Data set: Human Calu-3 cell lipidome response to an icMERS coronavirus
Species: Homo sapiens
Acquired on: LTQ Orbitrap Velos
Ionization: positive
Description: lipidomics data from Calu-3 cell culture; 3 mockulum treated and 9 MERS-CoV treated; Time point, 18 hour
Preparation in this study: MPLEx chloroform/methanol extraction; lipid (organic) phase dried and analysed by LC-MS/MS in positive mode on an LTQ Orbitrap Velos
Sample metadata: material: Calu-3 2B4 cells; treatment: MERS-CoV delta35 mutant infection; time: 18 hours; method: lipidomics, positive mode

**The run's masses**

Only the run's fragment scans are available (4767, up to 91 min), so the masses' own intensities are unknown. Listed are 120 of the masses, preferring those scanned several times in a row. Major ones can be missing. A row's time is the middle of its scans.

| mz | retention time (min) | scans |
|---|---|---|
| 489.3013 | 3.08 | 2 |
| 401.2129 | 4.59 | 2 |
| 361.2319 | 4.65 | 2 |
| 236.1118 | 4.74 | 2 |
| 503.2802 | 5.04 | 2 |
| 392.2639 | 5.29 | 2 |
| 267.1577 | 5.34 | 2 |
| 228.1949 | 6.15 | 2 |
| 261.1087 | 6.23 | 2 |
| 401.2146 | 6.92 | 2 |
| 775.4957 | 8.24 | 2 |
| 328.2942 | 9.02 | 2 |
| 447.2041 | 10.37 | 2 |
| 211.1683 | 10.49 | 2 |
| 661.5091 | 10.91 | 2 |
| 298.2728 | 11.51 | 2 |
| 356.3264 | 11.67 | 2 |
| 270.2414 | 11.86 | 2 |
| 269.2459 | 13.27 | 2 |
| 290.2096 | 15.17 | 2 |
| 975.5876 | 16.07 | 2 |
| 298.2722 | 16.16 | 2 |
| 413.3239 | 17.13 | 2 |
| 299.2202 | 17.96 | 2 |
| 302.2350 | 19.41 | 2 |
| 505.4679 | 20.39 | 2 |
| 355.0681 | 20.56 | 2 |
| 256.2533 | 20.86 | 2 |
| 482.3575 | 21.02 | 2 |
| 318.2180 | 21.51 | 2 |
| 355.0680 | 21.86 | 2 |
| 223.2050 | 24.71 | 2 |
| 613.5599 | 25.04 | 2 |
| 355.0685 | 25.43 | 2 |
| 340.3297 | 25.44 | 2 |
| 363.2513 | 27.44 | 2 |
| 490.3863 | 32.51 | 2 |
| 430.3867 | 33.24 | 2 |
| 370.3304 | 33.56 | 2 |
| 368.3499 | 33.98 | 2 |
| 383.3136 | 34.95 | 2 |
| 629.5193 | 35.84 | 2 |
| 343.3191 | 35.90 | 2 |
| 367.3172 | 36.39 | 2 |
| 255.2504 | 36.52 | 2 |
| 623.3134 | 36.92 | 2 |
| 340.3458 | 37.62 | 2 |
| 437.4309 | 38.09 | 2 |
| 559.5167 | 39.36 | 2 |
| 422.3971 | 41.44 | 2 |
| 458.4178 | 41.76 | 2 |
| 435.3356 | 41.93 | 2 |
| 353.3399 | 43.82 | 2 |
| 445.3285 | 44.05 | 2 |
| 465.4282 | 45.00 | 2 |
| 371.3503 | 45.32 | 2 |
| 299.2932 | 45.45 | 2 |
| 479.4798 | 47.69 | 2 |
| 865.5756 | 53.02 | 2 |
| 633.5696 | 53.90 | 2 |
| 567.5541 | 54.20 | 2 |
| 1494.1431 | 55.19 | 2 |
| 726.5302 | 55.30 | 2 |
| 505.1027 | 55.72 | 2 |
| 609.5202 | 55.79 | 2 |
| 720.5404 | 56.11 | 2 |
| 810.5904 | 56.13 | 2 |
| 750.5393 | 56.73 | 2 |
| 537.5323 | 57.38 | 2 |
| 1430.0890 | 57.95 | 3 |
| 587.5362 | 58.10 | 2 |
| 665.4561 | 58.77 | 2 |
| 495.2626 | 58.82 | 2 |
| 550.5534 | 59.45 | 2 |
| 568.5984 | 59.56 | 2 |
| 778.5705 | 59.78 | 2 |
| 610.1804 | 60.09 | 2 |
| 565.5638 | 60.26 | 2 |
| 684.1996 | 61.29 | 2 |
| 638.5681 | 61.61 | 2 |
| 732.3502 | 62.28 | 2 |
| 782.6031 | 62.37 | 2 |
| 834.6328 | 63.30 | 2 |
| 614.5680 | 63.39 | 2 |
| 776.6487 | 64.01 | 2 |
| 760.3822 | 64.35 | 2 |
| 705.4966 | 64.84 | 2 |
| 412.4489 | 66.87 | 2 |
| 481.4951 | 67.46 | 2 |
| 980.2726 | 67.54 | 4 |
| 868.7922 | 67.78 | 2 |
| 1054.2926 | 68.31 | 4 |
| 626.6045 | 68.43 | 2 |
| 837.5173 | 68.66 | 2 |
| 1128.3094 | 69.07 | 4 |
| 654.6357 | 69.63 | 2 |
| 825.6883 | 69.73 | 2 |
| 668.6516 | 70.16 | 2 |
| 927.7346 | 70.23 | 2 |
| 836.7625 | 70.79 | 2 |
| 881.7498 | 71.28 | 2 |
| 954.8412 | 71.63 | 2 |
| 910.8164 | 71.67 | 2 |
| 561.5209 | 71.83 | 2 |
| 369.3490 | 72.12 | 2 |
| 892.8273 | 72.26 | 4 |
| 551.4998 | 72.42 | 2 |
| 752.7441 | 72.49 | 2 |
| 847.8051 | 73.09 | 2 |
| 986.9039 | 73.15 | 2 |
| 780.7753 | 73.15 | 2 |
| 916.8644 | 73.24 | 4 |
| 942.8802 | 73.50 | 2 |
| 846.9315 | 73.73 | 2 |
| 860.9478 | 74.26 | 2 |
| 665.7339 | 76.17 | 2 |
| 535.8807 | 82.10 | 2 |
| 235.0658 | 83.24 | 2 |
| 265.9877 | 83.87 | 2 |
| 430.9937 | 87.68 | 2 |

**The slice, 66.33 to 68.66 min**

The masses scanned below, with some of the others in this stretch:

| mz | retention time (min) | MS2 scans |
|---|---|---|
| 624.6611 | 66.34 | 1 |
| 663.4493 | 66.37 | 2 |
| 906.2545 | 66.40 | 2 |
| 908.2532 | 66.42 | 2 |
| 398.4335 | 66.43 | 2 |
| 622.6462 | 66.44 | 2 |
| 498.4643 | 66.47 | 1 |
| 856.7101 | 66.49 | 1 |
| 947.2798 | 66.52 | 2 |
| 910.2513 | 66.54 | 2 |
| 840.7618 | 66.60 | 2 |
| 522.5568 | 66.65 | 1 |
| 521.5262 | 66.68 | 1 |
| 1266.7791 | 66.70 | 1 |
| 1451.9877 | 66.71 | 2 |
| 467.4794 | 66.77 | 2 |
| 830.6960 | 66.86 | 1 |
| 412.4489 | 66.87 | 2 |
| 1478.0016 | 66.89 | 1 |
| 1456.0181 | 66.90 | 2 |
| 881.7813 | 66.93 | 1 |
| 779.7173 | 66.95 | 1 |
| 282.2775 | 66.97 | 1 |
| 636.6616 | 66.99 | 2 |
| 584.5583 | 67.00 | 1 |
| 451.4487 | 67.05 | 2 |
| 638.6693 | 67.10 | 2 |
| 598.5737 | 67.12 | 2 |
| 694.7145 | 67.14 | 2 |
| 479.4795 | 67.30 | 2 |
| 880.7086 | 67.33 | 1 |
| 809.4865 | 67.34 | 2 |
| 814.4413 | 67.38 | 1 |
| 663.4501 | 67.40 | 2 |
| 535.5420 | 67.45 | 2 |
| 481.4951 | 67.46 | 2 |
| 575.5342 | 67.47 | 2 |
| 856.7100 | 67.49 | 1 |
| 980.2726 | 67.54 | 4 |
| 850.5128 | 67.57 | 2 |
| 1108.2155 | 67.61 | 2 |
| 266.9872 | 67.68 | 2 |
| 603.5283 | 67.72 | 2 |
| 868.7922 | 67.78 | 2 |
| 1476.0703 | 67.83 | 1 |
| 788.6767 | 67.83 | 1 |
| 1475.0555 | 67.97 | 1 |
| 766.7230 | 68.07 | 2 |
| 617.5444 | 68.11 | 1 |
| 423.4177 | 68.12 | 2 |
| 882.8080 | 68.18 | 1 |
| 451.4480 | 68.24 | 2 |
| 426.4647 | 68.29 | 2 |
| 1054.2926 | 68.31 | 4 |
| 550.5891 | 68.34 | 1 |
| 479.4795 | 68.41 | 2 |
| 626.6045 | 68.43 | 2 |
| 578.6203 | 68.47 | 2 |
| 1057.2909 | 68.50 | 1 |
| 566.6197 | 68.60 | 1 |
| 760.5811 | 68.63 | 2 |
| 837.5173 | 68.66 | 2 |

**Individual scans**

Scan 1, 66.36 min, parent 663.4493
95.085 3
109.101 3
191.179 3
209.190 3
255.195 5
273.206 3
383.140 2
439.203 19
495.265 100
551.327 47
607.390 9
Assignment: Putatively Tris(2,4-di-tert-butylphenyl)phosphate (C42H63O4P, [M+H]+): CC(C)(C)c1ccc(OP(=O)(Oc2ccc(C(C)(C)C)cc2C(C)(C)C)Oc2ccc(C(C)(C)C)cc2C(C)(C)C)c(C(C)(C)C)c1 A positional isomer or stereoisomer could give the same spectrum. (Organic acids and derivatives / Organic phosphoric acids and derivatives).
Fragment ions:
  607.390: C38H56O4P+ (loss of C4H8)
  551.327: C34H48O4P+ (loss of C8H16)
  495.265: C30H40O4P+ (loss of C12H24)
  439.203: C26H32O4P+
  383.140: C22H24O4P+

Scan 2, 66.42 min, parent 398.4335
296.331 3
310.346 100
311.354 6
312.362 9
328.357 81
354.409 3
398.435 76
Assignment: Ion formula C26H56NO+; adduct and structure open.
Fragment ions:
  398.435: C26H56NO+ (precursor)
  328.357: C21H46NO+ (loss of C5H10)
  312.362: C21H46N+ (loss of C5H10O)
  310.346: C21H44N+ (loss of C5H12O)

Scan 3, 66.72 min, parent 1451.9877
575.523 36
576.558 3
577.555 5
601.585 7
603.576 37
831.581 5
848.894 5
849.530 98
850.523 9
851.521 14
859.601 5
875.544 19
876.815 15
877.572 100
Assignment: Best ion formula, uncertain: C79H146NaO17P2+. A better scan would help confirm this. Much of the strong signal is not assigned to this ion.

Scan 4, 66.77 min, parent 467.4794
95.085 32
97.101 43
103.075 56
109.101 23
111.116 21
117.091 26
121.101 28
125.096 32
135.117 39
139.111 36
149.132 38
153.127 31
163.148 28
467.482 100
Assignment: Likely formula C31H62O2 ([M+H]+, ion C31H63O2+). Likely class: Fatty Acyls.
Ranked candidates for C31H62O2 [M+H]+:
  12% Methyl triacontanoate, CCCCCCCCCCCCCCCCCCCCCCCCCCCCCC(=O)OC
  88% other
Fragment ions:
  467.482: C31H63O2+ (precursor)
  163.148: C12H19+
  153.127: C10H17O+
  149.132: C11H17+
  139.111: C9H15O+
  135.117: C10H15+
  125.096: C8H13O+
  121.101: C9H13+
  117.091: C6H13O2+
  111.116: C8H15+
  109.101: C8H13+
  103.075: C5H11O2+
  97.101: C7H13+
  95.085: C7H11+

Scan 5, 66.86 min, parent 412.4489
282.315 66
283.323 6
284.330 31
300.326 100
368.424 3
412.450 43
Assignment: Likely formula C27H58NO ([M]+, ion C27H58NO+). Likely class: Organonitrogen compounds.
Fragment ions:
  412.450: C27H58NO+ (precursor)
  300.326: C19H42NO+ (loss of C8H16)
  284.330: C19H42N+ (loss of C8H16O)
  282.315: C19H40N+ (loss of C8H18O)

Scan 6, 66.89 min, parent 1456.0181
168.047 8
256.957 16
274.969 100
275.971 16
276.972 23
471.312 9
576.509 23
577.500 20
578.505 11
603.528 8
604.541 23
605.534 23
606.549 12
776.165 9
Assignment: Best ion formula, uncertain: C81H149O17P2+. Another ion of the same compound would help confirm this.

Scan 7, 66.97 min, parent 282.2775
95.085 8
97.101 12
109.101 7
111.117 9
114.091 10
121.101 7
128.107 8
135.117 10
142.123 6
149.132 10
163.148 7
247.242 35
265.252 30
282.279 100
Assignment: FA 18:1 amide, C18H35NO, [M+H]+ (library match). The chain is known only by its carbons and double bonds. Compound class: fatty acid amide.
Fragment ions:
  282.279: C18H36NO+ (precursor)
  265.252: C18H33O+ (loss of NH3)
  247.242: C18H31+ (loss of H2O + NH3)
  149.132: C11H17+
  142.123: C8H16NO+ (loss of C10H20)
  135.117: C10H15+
  128.107: C7H14NO+ (loss of C11H22)
  121.101: C9H13+
  114.091: C6H12NO+ (loss of C12H24)
  111.117: C8H15+ (loss of C10H21NO)
  109.101: C8H13+ (loss of C10H23NO)
  97.101: C7H13+ (loss of C11H23NO)
  95.085: C7H11+ (loss of C11H25NO)

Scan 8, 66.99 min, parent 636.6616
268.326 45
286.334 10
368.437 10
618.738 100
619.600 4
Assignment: Ion formula C42H86NO2+; adduct and structure open. A better scan would help confirm this. Much of the strong signal is not assigned to this ion.

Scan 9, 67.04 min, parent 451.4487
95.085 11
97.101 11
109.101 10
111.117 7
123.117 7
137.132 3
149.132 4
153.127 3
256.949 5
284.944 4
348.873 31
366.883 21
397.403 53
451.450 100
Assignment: Best ion formula, uncertain: C30H59O2+. A better scan would help confirm this.
Fragment ions:
  451.450: C30H59O2+ (precursor)
  397.403: C26H53O2+ (loss of C4H6)
  153.127: C10H17O+
  149.132: C11H17+
  137.132: C10H17+
  123.117: C9H15+
  111.117: C8H15+
  109.101: C8H13+
  97.101: C7H13+
  95.085: C7H11+

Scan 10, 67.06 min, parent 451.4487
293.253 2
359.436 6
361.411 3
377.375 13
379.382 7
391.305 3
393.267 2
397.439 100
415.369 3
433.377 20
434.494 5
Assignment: Best ion formula, uncertain: C30H59O2+.
Ranked candidates for C30H58O2 [M+H]+:
  7% Cetyl myristoleate, CCCCC=CCCCCCCCC(=O)OCCCCCCCCCCCCCCCC
  4% Lauryl oleate, CCCCCCCCC=CCCCCCCCC(=O)OCCCCCCCCCCCC
  89% other
Fragment ions:
  397.439: C27H57O+ (loss of C3H2O)

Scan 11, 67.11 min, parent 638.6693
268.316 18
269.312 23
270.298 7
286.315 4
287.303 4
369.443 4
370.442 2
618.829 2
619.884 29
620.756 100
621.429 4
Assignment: Best ion formula, uncertain: C42H86NO2+. The selected precursor is its M+2 isotope peak.

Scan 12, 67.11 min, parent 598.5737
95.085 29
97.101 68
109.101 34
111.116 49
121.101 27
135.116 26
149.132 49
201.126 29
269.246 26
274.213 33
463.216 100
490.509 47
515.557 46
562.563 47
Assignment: Likely formula C37H72O4 ([M+NH4]+, ion C37H76NO4+).
Ranked candidates for C37H72O4 [M+NH4]+:
  8% 9-icosanoyloxyheptadecanoic acid, CCCCCCCCCCCCCCCCCCCC(=O)OC(CCCCCCCC)CCCCCCCC(=O)O
  6% 7-tetracosanoyloxytridecanoic acid, CCCCCCCCCCCCCCCCCCCCCCCC(=O)OC(CCCCCC)CCCCCC(=O)O
  6% 36-methoxy-36-oxohexatriacontanoic acid, COC(=O)CCCCCCCCCCCCCCCCCCCCCCCCCCCCCCCCCCC(=O)O
  4% 8-henicosanoyloxyhexadecanoic acid, CCCCCCCCCCCCCCCCCCCCC(=O)OC(CCCCCCCC)CCCCCCC(=O)O
  76% other
Fragment ions:
  269.246: C17H33O2+
  149.132: C11H17+
  135.116: C10H15+
  121.101: C9H13+
  111.116: C8H15+
  109.101: C8H13+
  97.101: C7H13+
  95.085: C7H11+

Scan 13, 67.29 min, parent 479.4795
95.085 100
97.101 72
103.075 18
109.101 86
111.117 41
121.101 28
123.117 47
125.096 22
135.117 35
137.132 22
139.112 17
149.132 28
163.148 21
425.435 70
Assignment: Best ion formula, uncertain: C32H63O2+.
Fragment ions:
  425.435: C28H57O2+ (loss of C4H6)
  163.148: C12H19+
  149.132: C11H17+
  139.112: C9H15O+
  137.132: C10H17+
  135.117: C10H15+
  125.096: C8H13O+
  123.117: C9H15+
  121.101: C9H13+
  111.117: C8H15+
  109.101: C8H13+
  103.075: C5H11O2+
  97.101: C7H13+
  95.085: C7H11+

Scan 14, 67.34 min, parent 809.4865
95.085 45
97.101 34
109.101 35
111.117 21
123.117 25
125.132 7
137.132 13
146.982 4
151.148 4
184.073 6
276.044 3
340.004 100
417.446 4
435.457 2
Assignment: Small ions: 137.132 C10H17+, 125.132 C9H17+, 123.117 C9H15+, 111.117 C8H15+, 109.101 C8H13+, 97.101 C7H13+, 95.085 C7H11+.

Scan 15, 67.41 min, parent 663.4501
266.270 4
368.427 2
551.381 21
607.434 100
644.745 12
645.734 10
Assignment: Ion formula C42H64O4P+; adduct and structure open. A better scan would help confirm this. Much of the strong signal is not assigned to this ion.

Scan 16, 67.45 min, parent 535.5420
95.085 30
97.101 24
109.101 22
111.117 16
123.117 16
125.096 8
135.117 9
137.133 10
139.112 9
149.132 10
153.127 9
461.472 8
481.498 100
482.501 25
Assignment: Reads as inorganic or metal-containing ion. A better scan would help confirm this.

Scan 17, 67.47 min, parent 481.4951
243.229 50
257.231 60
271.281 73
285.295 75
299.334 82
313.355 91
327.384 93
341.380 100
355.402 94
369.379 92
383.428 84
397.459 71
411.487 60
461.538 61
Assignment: Best ion formula, uncertain: C32H65O2+. A better scan would help confirm this. Much of the strong signal is not assigned to this ion.

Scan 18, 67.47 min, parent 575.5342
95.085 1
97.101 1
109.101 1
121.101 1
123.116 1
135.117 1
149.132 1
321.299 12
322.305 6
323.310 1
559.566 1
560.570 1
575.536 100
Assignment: Best ion formula, uncertain: C36H72NaO3+. Another ion of the same compound would help confirm this.

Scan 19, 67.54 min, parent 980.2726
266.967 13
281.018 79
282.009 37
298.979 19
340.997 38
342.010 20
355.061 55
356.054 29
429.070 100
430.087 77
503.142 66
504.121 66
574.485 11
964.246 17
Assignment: Reads as siloxane background ion. A better scan would help confirm this.

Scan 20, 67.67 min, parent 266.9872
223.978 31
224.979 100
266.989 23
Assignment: Reads as inorganic or metal-containing ion.

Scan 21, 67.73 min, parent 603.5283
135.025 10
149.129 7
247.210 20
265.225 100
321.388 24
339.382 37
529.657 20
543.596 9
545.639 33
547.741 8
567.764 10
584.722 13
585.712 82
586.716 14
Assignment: Ion formula C39H71O4+; adduct and structure open. A better scan would help confirm this.

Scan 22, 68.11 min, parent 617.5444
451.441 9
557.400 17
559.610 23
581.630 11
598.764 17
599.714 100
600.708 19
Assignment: Best ion formula, uncertain: C38H74NaO4+. Another ion of the same compound would help confirm this.

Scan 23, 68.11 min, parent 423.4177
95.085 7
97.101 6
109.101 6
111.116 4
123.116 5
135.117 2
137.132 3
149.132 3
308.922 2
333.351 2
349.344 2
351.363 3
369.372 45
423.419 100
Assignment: Ranked ion formulas (unconfirmed): C28H55O2+, score 0.88. Top candidate: [M+H]+ of C28H54O2. Assuming C28H55O2+: fragment formulas: 369.372 C24H49O2+, 351.363 C24H47O+, 333.351 C24H45+, 149.132 C11H17+, 137.132 C10H17+, 135.117 C10H15+, 123.116 C9H15+, 111.116 C8H15+, 109.101 C8H13+, 97.101 C7H13+, 95.085 C7H11+.

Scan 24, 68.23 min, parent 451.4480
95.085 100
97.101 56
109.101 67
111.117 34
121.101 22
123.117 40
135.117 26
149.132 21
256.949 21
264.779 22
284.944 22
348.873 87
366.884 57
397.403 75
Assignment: Small ions: 149.132 C11H17+, 135.117 C10H15+, 123.117 C9H15+, 121.101 C9H13+, 111.117 C8H15+, 109.101 C8H13+, 97.101 C7H13+, 95.085 C7H11+.

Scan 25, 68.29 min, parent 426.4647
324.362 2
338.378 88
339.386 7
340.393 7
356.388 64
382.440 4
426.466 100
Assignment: Ion formula C28H60NO+; adduct and structure open. Likely class: Organonitrogen compounds.
Fragment ions:
  426.466: C28H60NO+ (precursor)
  382.440: C26H56N+ (loss of C2H4O)
  356.388: C23H50NO+ (loss of C5H10)
  340.393: C23H50N+ (loss of C5H10O)
  338.378: C23H48N+ (loss of C5H12O)

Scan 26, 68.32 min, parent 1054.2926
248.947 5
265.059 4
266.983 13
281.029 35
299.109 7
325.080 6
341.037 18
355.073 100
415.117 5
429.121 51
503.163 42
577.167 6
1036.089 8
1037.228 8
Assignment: Reads as siloxane background ion. A better scan would help confirm this.

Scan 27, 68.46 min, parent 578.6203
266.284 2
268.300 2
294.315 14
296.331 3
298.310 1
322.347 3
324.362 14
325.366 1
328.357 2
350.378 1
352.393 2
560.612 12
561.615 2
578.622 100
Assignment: Likely formula C39H79NO ([M+H]+, ion C39H80NO+).
Fragment ions:
  578.622: C39H80NO+ (precursor)
  560.612: C39H78N+ (loss of H2O)
  352.393: C24H50N+
  350.378: C24H48N+
  328.357: C21H46NO+
  324.362: C22H46N+
  322.347: C22H44N+
  298.310: C19H40NO+
  296.331: C20H42N+
  294.315: C20H40N+
  268.300: C18H38N+
  266.284: C18H36N+

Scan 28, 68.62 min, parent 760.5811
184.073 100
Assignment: Likely formula C42H82NO8P ([M+H]+, ion C42H83NO8P+). Likely class: Glycerophospholipids.
Fragment ions:
  184.073: C5H15NO4P+

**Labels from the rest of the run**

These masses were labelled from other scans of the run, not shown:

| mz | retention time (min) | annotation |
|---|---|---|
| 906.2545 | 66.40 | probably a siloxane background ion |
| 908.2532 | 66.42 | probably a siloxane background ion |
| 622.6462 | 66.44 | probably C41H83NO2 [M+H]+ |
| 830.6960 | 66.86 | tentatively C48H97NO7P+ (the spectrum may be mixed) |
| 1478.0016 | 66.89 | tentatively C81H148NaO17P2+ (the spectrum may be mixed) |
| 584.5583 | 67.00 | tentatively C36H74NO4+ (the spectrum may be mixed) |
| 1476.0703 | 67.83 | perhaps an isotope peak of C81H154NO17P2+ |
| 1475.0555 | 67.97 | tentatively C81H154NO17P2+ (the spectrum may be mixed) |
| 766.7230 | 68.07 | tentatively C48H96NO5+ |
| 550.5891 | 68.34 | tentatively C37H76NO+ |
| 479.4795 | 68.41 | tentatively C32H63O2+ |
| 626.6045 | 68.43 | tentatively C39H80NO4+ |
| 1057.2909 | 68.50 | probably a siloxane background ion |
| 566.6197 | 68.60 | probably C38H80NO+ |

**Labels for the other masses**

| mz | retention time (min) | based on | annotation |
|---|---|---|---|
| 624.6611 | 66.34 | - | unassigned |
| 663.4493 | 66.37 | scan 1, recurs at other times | putatively Tris(2,4-di-tert-butylphenyl)phosphate, C42H63O4P [M+H]+, usually a lab contaminant (perhaps background, or a peak's tail) |
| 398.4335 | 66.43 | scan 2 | C26H56NO+ |
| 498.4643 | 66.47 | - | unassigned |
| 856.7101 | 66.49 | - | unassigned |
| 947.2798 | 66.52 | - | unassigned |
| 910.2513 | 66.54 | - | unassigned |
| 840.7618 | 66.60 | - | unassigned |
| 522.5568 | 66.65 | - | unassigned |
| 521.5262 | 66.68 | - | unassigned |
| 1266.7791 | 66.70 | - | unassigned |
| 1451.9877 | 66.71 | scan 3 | tentatively C79H146NaO17P2+ (the spectrum may be mixed) |
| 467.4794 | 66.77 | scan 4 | probably C31H62O2 [M+H]+ |
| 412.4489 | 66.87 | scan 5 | probably C27H58NO [M]+ |
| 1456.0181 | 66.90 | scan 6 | tentatively C81H149O17P2+ |
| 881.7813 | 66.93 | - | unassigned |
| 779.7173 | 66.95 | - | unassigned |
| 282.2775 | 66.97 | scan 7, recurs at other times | putatively FA 18:1 amide, C18H35NO [M+H]+, usually a lab contaminant (perhaps background, or a peak's tail) |
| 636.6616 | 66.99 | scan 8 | probably C42H86NO2+ (the spectrum may be mixed) |
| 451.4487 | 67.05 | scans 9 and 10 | tentatively C30H59O2+ |
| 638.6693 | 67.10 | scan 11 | perhaps an isotope peak of C42H86NO2+ |
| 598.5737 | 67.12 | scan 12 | probably C37H72O4 [M+NH4]+ |
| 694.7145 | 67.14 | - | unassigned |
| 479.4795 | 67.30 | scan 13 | tentatively C32H63O2+ |
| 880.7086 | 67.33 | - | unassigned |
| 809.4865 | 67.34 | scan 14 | unassigned |
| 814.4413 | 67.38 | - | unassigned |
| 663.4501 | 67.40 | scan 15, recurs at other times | probably C42H64O4P+ (the spectrum may be mixed) (perhaps background, or a peak's tail) |
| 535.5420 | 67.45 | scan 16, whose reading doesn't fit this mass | unassigned |
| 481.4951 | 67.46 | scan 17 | tentatively C32H65O2+ (the spectrum may be mixed) |
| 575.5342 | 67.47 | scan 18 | tentatively C36H72NaO3+ |
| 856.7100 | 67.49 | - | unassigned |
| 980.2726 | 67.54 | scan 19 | probably a siloxane background ion |
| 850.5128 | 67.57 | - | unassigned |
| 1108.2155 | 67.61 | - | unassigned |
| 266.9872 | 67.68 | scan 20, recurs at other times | probably an inorganic or metal-containing ion (perhaps background, or a peak's tail) |
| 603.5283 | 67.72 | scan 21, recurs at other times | probably C39H71O4+ (perhaps background, or a peak's tail) |
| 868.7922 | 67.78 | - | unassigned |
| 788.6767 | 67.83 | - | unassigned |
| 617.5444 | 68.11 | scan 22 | tentatively C38H74NaO4+ |
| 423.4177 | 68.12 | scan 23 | unassigned |
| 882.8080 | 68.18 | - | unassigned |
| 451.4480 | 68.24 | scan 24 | unassigned |
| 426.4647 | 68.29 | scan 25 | C28H60NO+ |
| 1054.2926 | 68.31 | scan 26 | probably a siloxane background ion |
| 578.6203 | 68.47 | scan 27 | probably C39H79NO [M+H]+ |
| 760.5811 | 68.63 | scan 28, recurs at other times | probably C42H82NO8P [M+H]+ (perhaps background, or a peak's tail) |
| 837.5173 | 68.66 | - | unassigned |